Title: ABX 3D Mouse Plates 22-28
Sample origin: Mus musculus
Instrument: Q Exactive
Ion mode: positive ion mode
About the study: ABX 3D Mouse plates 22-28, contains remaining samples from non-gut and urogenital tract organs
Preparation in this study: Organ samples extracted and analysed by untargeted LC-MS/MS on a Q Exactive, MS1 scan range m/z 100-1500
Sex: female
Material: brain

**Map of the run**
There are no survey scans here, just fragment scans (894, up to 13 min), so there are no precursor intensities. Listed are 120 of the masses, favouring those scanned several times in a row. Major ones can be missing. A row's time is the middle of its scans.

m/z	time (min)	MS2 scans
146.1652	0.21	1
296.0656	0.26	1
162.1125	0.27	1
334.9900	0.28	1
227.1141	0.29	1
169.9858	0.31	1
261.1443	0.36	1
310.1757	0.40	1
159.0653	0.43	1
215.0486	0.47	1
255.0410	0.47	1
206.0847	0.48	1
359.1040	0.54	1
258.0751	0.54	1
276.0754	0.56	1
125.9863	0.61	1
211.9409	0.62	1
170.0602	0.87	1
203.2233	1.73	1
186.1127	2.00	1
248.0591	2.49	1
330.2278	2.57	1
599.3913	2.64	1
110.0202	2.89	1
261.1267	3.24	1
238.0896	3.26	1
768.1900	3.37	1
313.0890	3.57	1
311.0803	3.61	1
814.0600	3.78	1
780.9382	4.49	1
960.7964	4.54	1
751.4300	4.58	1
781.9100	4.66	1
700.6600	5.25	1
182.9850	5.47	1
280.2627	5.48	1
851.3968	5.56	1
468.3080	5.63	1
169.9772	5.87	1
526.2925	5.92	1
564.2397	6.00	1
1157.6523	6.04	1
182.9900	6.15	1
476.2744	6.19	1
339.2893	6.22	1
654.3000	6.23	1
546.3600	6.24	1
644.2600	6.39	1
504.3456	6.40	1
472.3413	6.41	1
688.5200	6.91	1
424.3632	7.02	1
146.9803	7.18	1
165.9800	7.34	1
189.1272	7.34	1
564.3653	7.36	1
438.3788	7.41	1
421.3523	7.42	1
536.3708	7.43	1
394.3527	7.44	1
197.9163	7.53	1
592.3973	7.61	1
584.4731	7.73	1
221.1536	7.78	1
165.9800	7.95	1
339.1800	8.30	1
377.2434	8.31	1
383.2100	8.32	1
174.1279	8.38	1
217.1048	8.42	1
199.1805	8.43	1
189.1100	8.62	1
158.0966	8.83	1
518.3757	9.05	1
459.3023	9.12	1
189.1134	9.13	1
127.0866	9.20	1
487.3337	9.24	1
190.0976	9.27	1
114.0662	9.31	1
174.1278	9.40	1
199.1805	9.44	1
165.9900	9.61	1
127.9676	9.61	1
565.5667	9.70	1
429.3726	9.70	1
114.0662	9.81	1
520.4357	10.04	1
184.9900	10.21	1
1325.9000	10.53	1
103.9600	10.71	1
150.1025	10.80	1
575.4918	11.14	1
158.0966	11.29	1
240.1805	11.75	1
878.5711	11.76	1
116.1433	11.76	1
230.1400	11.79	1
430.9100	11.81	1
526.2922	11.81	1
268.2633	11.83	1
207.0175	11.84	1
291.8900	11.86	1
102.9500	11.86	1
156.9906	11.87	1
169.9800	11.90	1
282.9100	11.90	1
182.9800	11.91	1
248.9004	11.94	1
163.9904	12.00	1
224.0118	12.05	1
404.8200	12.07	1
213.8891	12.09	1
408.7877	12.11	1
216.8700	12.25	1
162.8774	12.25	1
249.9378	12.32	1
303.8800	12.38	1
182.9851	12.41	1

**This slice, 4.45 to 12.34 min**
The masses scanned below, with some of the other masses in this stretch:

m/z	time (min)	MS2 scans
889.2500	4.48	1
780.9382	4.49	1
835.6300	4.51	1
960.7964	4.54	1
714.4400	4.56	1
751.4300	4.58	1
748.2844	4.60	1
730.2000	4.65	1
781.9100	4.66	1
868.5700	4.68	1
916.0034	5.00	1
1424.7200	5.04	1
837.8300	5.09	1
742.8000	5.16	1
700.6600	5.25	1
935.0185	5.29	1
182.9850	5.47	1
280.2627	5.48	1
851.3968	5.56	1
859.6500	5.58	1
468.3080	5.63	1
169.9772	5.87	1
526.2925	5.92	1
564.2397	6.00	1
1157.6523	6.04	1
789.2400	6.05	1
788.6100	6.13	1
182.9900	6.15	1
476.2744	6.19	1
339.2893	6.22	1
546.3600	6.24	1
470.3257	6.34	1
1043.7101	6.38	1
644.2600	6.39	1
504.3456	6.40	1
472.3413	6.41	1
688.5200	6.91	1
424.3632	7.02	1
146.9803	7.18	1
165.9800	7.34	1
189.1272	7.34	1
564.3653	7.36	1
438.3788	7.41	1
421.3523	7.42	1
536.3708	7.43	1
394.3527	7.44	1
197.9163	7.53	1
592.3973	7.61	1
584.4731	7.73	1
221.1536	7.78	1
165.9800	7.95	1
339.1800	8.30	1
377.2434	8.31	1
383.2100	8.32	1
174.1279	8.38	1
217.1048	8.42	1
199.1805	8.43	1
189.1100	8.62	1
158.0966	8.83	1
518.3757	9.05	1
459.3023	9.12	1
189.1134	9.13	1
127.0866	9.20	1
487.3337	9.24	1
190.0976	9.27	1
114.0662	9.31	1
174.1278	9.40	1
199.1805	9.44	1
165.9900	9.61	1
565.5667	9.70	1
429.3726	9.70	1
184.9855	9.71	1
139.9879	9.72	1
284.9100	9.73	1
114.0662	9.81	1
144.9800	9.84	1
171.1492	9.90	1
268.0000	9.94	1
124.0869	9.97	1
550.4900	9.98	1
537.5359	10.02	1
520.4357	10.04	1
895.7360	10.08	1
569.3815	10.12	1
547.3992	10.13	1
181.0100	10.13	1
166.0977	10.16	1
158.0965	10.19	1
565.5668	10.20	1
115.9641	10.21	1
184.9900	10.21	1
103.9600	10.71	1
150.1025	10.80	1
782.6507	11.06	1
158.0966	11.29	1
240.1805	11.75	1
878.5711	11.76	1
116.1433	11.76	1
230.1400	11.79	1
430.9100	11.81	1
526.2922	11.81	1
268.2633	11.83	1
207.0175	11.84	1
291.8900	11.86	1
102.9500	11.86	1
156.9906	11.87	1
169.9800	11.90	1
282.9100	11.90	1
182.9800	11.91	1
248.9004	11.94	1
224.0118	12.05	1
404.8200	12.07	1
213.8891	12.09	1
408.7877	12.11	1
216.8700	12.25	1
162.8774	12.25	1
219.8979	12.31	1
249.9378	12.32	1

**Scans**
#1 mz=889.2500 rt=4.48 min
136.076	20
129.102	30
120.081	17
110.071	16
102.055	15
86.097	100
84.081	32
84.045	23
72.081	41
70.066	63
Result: Small ions: 136.076 C8H10NO+, 129.102 C6H13N2O+, 120.081 C8H10N+, 110.071 C5H8N3+, 102.055 C4H8NO2+, 86.097 C5H12N+, 84.081 C5H10N+, 84.045 C4H6NO+, 72.081 C4H10N+, 70.066 C4H8N+.

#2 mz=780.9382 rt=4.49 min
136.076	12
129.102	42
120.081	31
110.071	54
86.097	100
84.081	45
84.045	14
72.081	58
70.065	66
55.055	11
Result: Small ions: 136.076 C8H10NO+, 129.102 C6H13N2O+, 120.081 C8H10N+, 110.071 C5H8N3+, 86.097 C5H12N+, 84.081 C5H10N+, 84.045 C4H6NO+, 72.081 C4H10N+, 70.065 C4H8N+, 55.055 C4H7+.

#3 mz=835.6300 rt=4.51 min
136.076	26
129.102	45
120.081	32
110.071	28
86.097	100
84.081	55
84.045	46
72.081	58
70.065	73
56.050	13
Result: Small ions: 136.076 C8H10NO+, 129.102 C6H13N2O+, 120.081 C8H10N+, 110.071 C5H8N3+, 86.097 C5H12N+, 84.081 C5H10N+, 84.045 C4H6NO+, 72.081 C4H10N+, 70.065 C4H8N+, 56.050 C3H6N+.

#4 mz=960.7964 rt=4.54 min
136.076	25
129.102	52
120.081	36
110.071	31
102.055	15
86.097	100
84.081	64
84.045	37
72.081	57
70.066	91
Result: Small ions: 136.076 C8H10NO+, 129.102 C6H13N2O+, 120.081 C8H10N+, 110.071 C5H8N3+, 102.055 C4H8NO2+, 86.097 C5H12N+, 84.081 C5H10N+, 84.045 C4H6NO+, 72.081 C4H10N+, 70.066 C4H8N+.

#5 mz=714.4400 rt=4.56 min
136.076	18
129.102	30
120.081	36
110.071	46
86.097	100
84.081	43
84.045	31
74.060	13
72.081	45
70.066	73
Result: Small ions: 136.076 C8H10NO+, 129.102 C6H13N2O+, 120.081 C8H10N+, 110.071 C5H8N3+, 86.097 C5H12N+, 84.081 C5H10N+, 84.045 C4H6NO+, 74.060 C3H8NO+, 72.081 C4H10N+, 70.066 C4H8N+. Formula candidates: C33H60N7O10+, score 0.09.

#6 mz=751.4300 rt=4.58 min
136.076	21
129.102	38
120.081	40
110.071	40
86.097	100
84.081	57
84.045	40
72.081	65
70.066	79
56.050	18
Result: Small ions: 136.076 C8H10NO+, 129.102 C6H13N2O+, 120.081 C8H10N+, 110.071 C5H8N3+, 86.097 C5H12N+, 84.081 C5H10N+, 84.045 C4H6NO+, 72.081 C4H10N+, 70.066 C4H8N+.

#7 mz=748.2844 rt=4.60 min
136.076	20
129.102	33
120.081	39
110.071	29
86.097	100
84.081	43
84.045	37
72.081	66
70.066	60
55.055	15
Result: Small ions: 136.076 C8H10NO+, 129.102 C6H13N2O+, 120.081 C8H10N+, 110.071 C5H8N3+, 86.097 C5H12N+, 84.081 C5H10N+, 84.045 C4H6NO+, 72.081 C4H10N+, 70.066 C4H8N+.

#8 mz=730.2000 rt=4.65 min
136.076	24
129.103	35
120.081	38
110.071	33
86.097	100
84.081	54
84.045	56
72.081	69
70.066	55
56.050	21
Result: Small ions: 136.076 C8H10NO+, 129.103 C6H13N2O+, 120.081 C8H10N+, 110.071 C5H8N3+, 86.097 C5H12N+, 84.081 C5H10N+, 84.045 C4H6NO+, 72.081 C4H10N+, 70.066 C4H8N+, 56.050 C3H6N+. Formula candidates: C22H40N3O24+, score 0.08.

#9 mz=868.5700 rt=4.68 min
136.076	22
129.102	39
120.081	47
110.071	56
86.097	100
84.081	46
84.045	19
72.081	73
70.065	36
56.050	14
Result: Small ions: 136.076 C8H10NO+, 129.102 C6H13N2O+, 120.081 C8H10N+, 110.071 C5H8N3+, 86.097 C5H12N+, 84.081 C5H10N+, 84.045 C4H6NO+, 72.081 C4H10N+, 70.065 C4H8N+, 56.050 C3H6N+.

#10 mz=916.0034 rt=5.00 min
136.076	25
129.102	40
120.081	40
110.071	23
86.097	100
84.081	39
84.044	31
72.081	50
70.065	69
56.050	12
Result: Small ions: 136.076 C8H10NO+, 129.102 C6H13N2O+, 120.081 C8H10N+, 110.071 C5H8N3+, 86.097 C5H12N+, 84.081 C5H10N+, 84.044 C4H6NO+, 72.081 C4H10N+, 70.065 C4H8N+, 56.050 C3H6N+.

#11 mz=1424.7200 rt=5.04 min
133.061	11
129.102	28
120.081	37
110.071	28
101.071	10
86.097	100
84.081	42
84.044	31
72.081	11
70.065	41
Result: Small ions: 129.102 C6H13N2O+, 120.081 C8H10N+, 110.071 C5H8N3+, 101.071 C4H9N2O+, 86.097 C5H12N+, 84.081 C5H10N+, 84.044 C4H6NO+, 72.081 C4H10N+, 70.065 C4H8N+.

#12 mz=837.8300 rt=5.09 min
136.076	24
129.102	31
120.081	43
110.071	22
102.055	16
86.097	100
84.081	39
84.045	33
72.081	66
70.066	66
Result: Small ions: 136.076 C8H10NO+, 129.102 C6H13N2O+, 120.081 C8H10N+, 110.071 C5H8N3+, 102.055 C4H8NO2+, 86.097 C5H12N+, 84.081 C5H10N+, 84.045 C4H6NO+, 72.081 C4H10N+, 70.066 C4H8N+.

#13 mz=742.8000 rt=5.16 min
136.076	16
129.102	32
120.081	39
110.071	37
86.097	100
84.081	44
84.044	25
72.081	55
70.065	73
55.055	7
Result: Small ions: 136.076 C8H10NO+, 129.102 C6H13N2O+, 120.081 C8H10N+, 110.071 C5H8N3+, 86.097 C5H12N+, 84.081 C5H10N+, 84.044 C4H6NO+, 72.081 C4H10N+, 70.065 C4H8N+, 55.055 C4H7+.

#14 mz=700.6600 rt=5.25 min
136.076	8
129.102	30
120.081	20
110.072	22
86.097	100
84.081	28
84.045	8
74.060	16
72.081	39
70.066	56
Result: Small ions: 136.076 C8H10NO+, 120.081 C8H10N+, 86.097 C5H12N+, 84.081 C5H10N+, 84.045 C4H6NO+, 74.060 C3H8NO+, 72.081 C4H10N+, 70.066 C4H8N+. Formula candidates: C46H86NO3+, score 0.82.

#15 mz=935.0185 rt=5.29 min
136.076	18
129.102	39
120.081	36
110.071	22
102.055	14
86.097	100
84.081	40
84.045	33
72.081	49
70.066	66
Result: Small ions: 136.076 C8H10NO+, 129.102 C6H13N2O+, 120.081 C8H10N+, 110.071 C5H8N3+, 102.055 C4H8NO2+, 86.097 C5H12N+, 84.081 C5H10N+, 84.045 C4H6NO+, 72.081 C4H10N+, 70.066 C4H8N+.

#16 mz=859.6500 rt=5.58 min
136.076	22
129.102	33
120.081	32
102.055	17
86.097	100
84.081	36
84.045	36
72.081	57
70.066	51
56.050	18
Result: Small ions: 136.076 C8H10NO+, 129.102 C6H13N2O+, 120.081 C8H10N+, 102.055 C4H8NO2+, 86.097 C5H12N+, 84.081 C5H10N+, 84.045 C4H6NO+, 72.081 C4H10N+, 70.066 C4H8N+, 56.050 C3H6N+.

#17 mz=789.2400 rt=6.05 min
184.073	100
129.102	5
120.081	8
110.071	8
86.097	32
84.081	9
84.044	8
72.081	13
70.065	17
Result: Small ions: 120.081 C8H10N+, 110.071 C5H8N3+, 86.097 C5H12N+, 84.081 C5H10N+, 84.044 C4H6NO+, 72.081 C4H10N+, 70.065 C4H8N+.

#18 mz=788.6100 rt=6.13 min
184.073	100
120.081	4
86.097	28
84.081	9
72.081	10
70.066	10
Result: Small ions: 86.097 C5H12N+, 84.081 C5H10N+, 72.081 C4H10N+, 70.066 C4H8N+.

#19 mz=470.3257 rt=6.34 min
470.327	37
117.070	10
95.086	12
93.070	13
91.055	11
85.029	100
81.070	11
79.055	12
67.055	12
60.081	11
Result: A weak lead: CAR 22:7, C29H43NO4, [M+H]+.
Assigned peaks:
  470.327: C29H44NO4+ precursor
  117.070: C9H9+
  95.086: C7H11+
  93.070: C7H9+
  91.055: C7H7+
  85.029: C4H5O2+
  81.070: C6H9+
  79.055: C6H7+
  67.055: C5H7+
  60.081: C3H10N+

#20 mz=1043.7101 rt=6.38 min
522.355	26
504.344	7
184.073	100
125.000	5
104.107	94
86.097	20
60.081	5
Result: Small ions: 104.107 C5H14NO+, 86.097 C5H12N+.

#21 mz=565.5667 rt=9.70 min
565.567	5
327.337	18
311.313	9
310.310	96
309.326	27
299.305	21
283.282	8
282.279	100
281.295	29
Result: Likely N-[2-(hexadecanoylamino)ethyl]octadecanamide, CCCCCCCCCCCCCCCCCC(=O)NCCNC(=O)CCCCCCCCCCCCCCC or a close isomer (C36H72N2O2, [M+H]+). Class: Fatty Acyls.
Assigned peaks:
  565.567: C36H73N2O2+ precursor
  327.337: C20H43N2O+
  310.310: C20H40NO+
  309.326: C20H41N2+
  299.305: C18H39N2O+
  282.279: C18H36NO+
  281.295: C18H37N2+

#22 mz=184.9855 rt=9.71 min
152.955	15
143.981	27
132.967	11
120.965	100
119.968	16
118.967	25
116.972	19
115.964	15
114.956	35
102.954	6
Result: Reads as inorganic or metal-containing ion.

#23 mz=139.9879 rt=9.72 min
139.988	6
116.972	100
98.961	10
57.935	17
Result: Reads as inorganic or metal-containing ion.

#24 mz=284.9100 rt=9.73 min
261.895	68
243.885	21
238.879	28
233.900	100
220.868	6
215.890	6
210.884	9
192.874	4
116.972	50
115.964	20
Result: Reads as inorganic or metal-containing ion.

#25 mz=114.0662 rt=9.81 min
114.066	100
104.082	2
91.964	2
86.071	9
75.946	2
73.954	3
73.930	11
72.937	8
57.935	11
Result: Ion formula probably C4H8N3O+.

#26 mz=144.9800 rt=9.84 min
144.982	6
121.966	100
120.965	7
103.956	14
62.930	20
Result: Reads as inorganic or metal-containing ion.

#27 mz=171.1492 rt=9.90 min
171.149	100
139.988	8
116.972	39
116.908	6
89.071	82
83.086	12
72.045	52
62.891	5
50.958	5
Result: [M+H]+ of C9H18N2O; best candidate, uncertain: 3-Cyclohexyl-1,1-dimethylurea, CN(C)C(=O)NC1CCCCC1.
Assigned peaks:
  171.149: C9H19N2O+ precursor
  89.071: C3H9N2O+
  83.086: C6H11+
  72.045: C3H6NO+
Chance of each structure for C9H18N2O [M+H]+:
  57% 3-Cyclohexyl-1,1-dimethylurea, CN(C)C(=O)NC1CCCCC1
  43% something else

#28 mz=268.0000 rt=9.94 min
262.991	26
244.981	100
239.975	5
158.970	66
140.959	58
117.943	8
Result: Reads as inorganic or metal-containing ion.

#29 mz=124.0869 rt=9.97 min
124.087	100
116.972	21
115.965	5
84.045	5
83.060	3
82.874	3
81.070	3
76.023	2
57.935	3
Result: Reads as inorganic or metal-containing ion.

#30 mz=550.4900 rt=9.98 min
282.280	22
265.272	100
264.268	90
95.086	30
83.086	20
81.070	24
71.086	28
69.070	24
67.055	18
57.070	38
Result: Ion formula probably C35H65O4+. The selected precursor is its M+1 isotope peak.

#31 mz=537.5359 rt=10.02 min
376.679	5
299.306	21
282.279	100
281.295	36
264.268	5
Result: Likely N-[2-(hexadecanoylamino)ethyl]hexadecanamide, CCCCCCCCCCCCCCCC(=O)NCCNC(=O)CCCCCCCCCCCCCCC or a close isomer (C34H68N2O2, [M+H]+). Class: Fatty Acyls.
Assigned peaks:
  299.306: C18H39N2O+
  282.279: C18H36NO+
  281.295: C18H37N2+

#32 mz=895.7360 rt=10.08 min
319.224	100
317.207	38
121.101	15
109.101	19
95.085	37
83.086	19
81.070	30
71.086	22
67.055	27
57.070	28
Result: Ion formula probably C55H100NaO7+.
Assigned peaks:
  319.224: C18H32NaO3+
  121.101: C9H13+
  109.101: C8H13+
  95.085: C7H11+
  83.086: C6H11+
  81.070: C6H9+
  71.086: C5H11+
  67.055: C5H7+
  57.070: C4H9+

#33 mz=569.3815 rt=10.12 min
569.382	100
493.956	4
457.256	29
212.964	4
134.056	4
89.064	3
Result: Likely formula C33H54O6 ([M+Na]+, ion C33H54NaO6+).
Assigned peaks:
  569.382: C33H54NaO6+ precursor
  457.256: C25H38NaO6+
Chance of each structure for C33H54O6 [M+Na]+:
  46% Tris(2-ethylhexyl)trimellitate, CCCCC(CC)COC(=O)c1ccc(C(=O)OCC(CC)CCCC)c(C(=O)OCC(CC)CCCC)c1
  12% trioctyl benzene-1,2,4-tricarboxylate, CCCCCCCCOC(=O)c1ccc(C(=O)OCCCCCCCC)c(C(=O)OCCCCCCCC)c1
  10% trioctan-2-yl benzene-1,2,4-tricarboxylate, CCCCCCC(C)OC(=O)c1ccc(C(=O)OC(C)CCCCCC)c(C(=O)OC(C)CCCCCC)c1
  6% tris(6-methylheptyl) benzene-1,2,4-tricarboxylate, CC(C)CCCCCOC(=O)c1ccc(C(=O)OCCCCCC(C)C)c(C(=O)OCCCCCC(C)C)c1
  5% trioctan-3-yl benzene-1,2,4-tricarboxylate, CCCCCC(CC)OC(=O)c1ccc(C(=O)OC(CC)CCCCC)c(C(=O)OC(CC)CCCCC)c1
  21% something else

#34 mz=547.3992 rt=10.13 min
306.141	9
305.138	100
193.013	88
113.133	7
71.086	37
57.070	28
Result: Elutes with scan 33, and together they fit one molecule, C33H54O6, as [M+Na]+ there and [M+H]+ here. So this ion is probably C33H55O6+.
Assigned peaks:
  305.138: C17H21O5+
  193.013: C9H5O5+
  113.133: C8H17+
  71.086: C5H11+
  57.070: C4H9+

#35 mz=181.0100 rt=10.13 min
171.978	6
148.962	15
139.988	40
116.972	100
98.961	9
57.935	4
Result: Reads as inorganic or metal-containing ion.

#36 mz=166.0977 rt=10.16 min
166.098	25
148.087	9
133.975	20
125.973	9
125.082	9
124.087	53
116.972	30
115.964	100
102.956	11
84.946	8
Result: Composition C8H12N3O+; not identified further. A better scan would help confirm this. Some main peaks are unassigned, so the spectrum may be mixed.

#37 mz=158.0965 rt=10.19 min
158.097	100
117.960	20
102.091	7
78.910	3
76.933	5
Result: Reads as inorganic or metal-containing ion. A better scan would help confirm this.

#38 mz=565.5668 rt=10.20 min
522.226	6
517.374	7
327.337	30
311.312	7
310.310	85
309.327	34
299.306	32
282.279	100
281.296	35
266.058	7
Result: Likely N-[2-(hexadecanoylamino)ethyl]octadecanamide, CCCCCCCCCCCCCCCCCC(=O)NCCNC(=O)CCCCCCCCCCCCCCC or a close isomer (C36H72N2O2, [M+H]+). Class: Fatty Acyls.
Assigned peaks:
  327.337: C20H43N2O+
  310.310: C20H40NO+
  309.327: C20H41N2+
  299.306: C18H39N2O+
  282.279: C18H36NO+
  281.296: C18H37N2+

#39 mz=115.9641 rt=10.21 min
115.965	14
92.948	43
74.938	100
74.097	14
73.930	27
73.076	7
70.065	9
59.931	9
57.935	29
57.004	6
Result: Reads as inorganic or metal-containing ion.

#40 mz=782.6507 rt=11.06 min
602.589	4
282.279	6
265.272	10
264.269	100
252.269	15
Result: Fragments are those of a hexosylceramide. Mass fits HexCer 18:1;O2/22:1, C46H87NO8, as [M+H]+. Double-bond positions are not determined.
Assigned peaks:
  602.589: C40H76NO2+
  282.279: C18H36NO+
  264.269: C18H34N+
  252.269: C17H34N+

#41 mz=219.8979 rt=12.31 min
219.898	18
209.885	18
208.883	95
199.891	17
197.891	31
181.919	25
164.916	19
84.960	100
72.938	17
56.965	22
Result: Reads as inorganic or metal-containing ion.

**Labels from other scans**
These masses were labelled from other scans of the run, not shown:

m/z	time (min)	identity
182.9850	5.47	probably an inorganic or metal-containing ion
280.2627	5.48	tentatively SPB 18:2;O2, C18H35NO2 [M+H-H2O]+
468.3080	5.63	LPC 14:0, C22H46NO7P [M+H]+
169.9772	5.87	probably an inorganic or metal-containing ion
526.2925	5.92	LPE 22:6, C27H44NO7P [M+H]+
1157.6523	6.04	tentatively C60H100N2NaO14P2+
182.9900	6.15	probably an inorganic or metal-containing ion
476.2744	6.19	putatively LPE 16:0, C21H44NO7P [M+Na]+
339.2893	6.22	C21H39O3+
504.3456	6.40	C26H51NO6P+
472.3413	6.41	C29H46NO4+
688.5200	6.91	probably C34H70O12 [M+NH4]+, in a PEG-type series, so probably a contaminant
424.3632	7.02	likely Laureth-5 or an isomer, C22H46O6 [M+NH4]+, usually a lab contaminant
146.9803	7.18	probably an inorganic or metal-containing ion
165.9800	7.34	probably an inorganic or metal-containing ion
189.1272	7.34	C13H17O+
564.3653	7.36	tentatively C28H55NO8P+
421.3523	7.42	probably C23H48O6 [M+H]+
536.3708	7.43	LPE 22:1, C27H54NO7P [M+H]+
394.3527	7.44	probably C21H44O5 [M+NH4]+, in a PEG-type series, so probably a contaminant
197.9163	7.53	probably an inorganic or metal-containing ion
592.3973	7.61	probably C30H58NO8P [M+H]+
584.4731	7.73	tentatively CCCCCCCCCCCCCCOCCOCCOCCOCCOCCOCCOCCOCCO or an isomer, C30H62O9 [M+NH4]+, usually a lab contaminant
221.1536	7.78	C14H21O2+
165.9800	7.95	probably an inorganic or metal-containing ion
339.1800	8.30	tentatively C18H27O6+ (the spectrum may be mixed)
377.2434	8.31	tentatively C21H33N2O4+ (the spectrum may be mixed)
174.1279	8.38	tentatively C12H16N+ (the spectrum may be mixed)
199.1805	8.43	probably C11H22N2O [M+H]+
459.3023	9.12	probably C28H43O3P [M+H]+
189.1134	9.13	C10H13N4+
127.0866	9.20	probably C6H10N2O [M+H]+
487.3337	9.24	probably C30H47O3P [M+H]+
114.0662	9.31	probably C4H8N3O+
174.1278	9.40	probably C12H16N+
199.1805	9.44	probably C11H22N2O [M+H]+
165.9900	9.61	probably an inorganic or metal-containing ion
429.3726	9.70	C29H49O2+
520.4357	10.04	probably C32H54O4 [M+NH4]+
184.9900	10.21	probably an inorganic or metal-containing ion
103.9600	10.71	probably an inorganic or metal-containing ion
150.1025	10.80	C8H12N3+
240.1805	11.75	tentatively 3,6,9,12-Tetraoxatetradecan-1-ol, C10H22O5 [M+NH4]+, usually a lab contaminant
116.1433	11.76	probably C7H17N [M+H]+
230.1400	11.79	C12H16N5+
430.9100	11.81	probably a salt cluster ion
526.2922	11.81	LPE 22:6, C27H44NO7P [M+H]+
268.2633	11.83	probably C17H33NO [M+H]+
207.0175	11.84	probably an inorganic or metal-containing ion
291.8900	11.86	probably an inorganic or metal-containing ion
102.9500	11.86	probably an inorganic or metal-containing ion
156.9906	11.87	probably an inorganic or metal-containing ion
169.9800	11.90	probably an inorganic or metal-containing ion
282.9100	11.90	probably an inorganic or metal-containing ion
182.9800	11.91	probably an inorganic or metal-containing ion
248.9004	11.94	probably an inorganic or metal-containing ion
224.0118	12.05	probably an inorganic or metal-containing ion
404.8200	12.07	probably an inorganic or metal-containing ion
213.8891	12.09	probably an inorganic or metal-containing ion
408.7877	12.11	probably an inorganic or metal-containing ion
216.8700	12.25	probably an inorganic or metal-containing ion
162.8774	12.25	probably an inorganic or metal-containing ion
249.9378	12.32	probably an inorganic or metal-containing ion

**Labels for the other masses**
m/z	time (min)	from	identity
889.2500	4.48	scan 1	unassigned
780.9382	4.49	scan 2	unassigned
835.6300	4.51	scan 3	unassigned
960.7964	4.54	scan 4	unassigned
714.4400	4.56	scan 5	unassigned
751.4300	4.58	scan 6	unassigned
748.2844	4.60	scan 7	unassigned
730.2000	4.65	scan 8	unassigned
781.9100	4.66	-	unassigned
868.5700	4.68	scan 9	unassigned
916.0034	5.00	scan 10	unassigned
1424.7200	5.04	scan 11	unassigned
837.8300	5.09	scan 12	unassigned
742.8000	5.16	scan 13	unassigned
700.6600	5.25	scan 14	unassigned
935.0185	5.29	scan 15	unassigned
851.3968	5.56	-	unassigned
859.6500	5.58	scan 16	unassigned
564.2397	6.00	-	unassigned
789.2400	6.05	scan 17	unassigned
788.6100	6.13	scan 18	unassigned
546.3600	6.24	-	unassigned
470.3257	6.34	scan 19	tentatively CAR 22:7, C29H43NO4 [M+H]+
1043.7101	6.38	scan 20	unassigned
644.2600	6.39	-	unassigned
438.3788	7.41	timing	probably [M+NH4]+ of the molecule that gives 421.3523 (C23H48O6)
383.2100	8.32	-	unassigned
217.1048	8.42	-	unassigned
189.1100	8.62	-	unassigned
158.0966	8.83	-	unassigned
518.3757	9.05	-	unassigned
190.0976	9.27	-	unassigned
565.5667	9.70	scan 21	likely N-[2-(hexadecanoylamino)ethyl]octadecanamide or an isomer, C36H72N2O2 [M+H]+, usually a lab contaminant
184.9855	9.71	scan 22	probably an inorganic or metal-containing ion
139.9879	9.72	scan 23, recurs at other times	probably an inorganic or metal-containing ion (perhaps background, or a peak's tail)
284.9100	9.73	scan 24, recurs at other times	probably an inorganic or metal-containing ion (perhaps background, or a peak's tail)
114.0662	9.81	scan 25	tentatively C4H8N3O+
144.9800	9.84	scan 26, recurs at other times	probably an inorganic or metal-containing ion (perhaps background, or a peak's tail)
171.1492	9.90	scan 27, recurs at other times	tentatively 3-Cyclohexyl-1,1-dimethylurea, C9H18N2O [M+H]+ (perhaps background, or a peak's tail)
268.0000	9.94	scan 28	probably an inorganic or metal-containing ion
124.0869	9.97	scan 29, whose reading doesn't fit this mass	unassigned
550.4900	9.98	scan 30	perhaps an isotope peak of C35H65O4+
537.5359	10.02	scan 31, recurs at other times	likely N-[2-(hexadecanoylamino)ethyl]hexadecanamide or an isomer, C34H68N2O2 [M+H]+, usually a lab contaminant (perhaps background, or a peak's tail)
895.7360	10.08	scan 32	tentatively C55H100NaO7+
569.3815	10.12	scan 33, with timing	probably [M+Na]+ of the molecule that gives 547.3992 (C33H54O6)
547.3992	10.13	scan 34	probably C33H54O6 [M+H]+
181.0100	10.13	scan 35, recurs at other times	probably an inorganic or metal-containing ion (perhaps background, or a peak's tail)
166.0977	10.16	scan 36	probably C8H12N3O+ (the spectrum may be mixed)
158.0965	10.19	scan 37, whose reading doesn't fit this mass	unassigned
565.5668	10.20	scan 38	likely N-[2-(hexadecanoylamino)ethyl]octadecanamide or an isomer, C36H72N2O2 [M+H]+, usually a lab contaminant
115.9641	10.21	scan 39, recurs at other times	probably an inorganic or metal-containing ion (perhaps background, or a peak's tail)
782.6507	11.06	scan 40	HexCer 18:1;O2/22:1, C46H87NO8 [M+H]+
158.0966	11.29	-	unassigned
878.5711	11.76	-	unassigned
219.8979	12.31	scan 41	probably an inorganic or metal-containing ion

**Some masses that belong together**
- At 7.42 min, 2 masses probably come from one molecule, C23H48O6: 421.3523 [M+H]+ and 438.3788 [M+NH4]+.
- At 10.13 min, 2 masses probably come from one molecule, C33H54O6: 547.3992 [M+H]+ and 569.3815 [M+Na]+.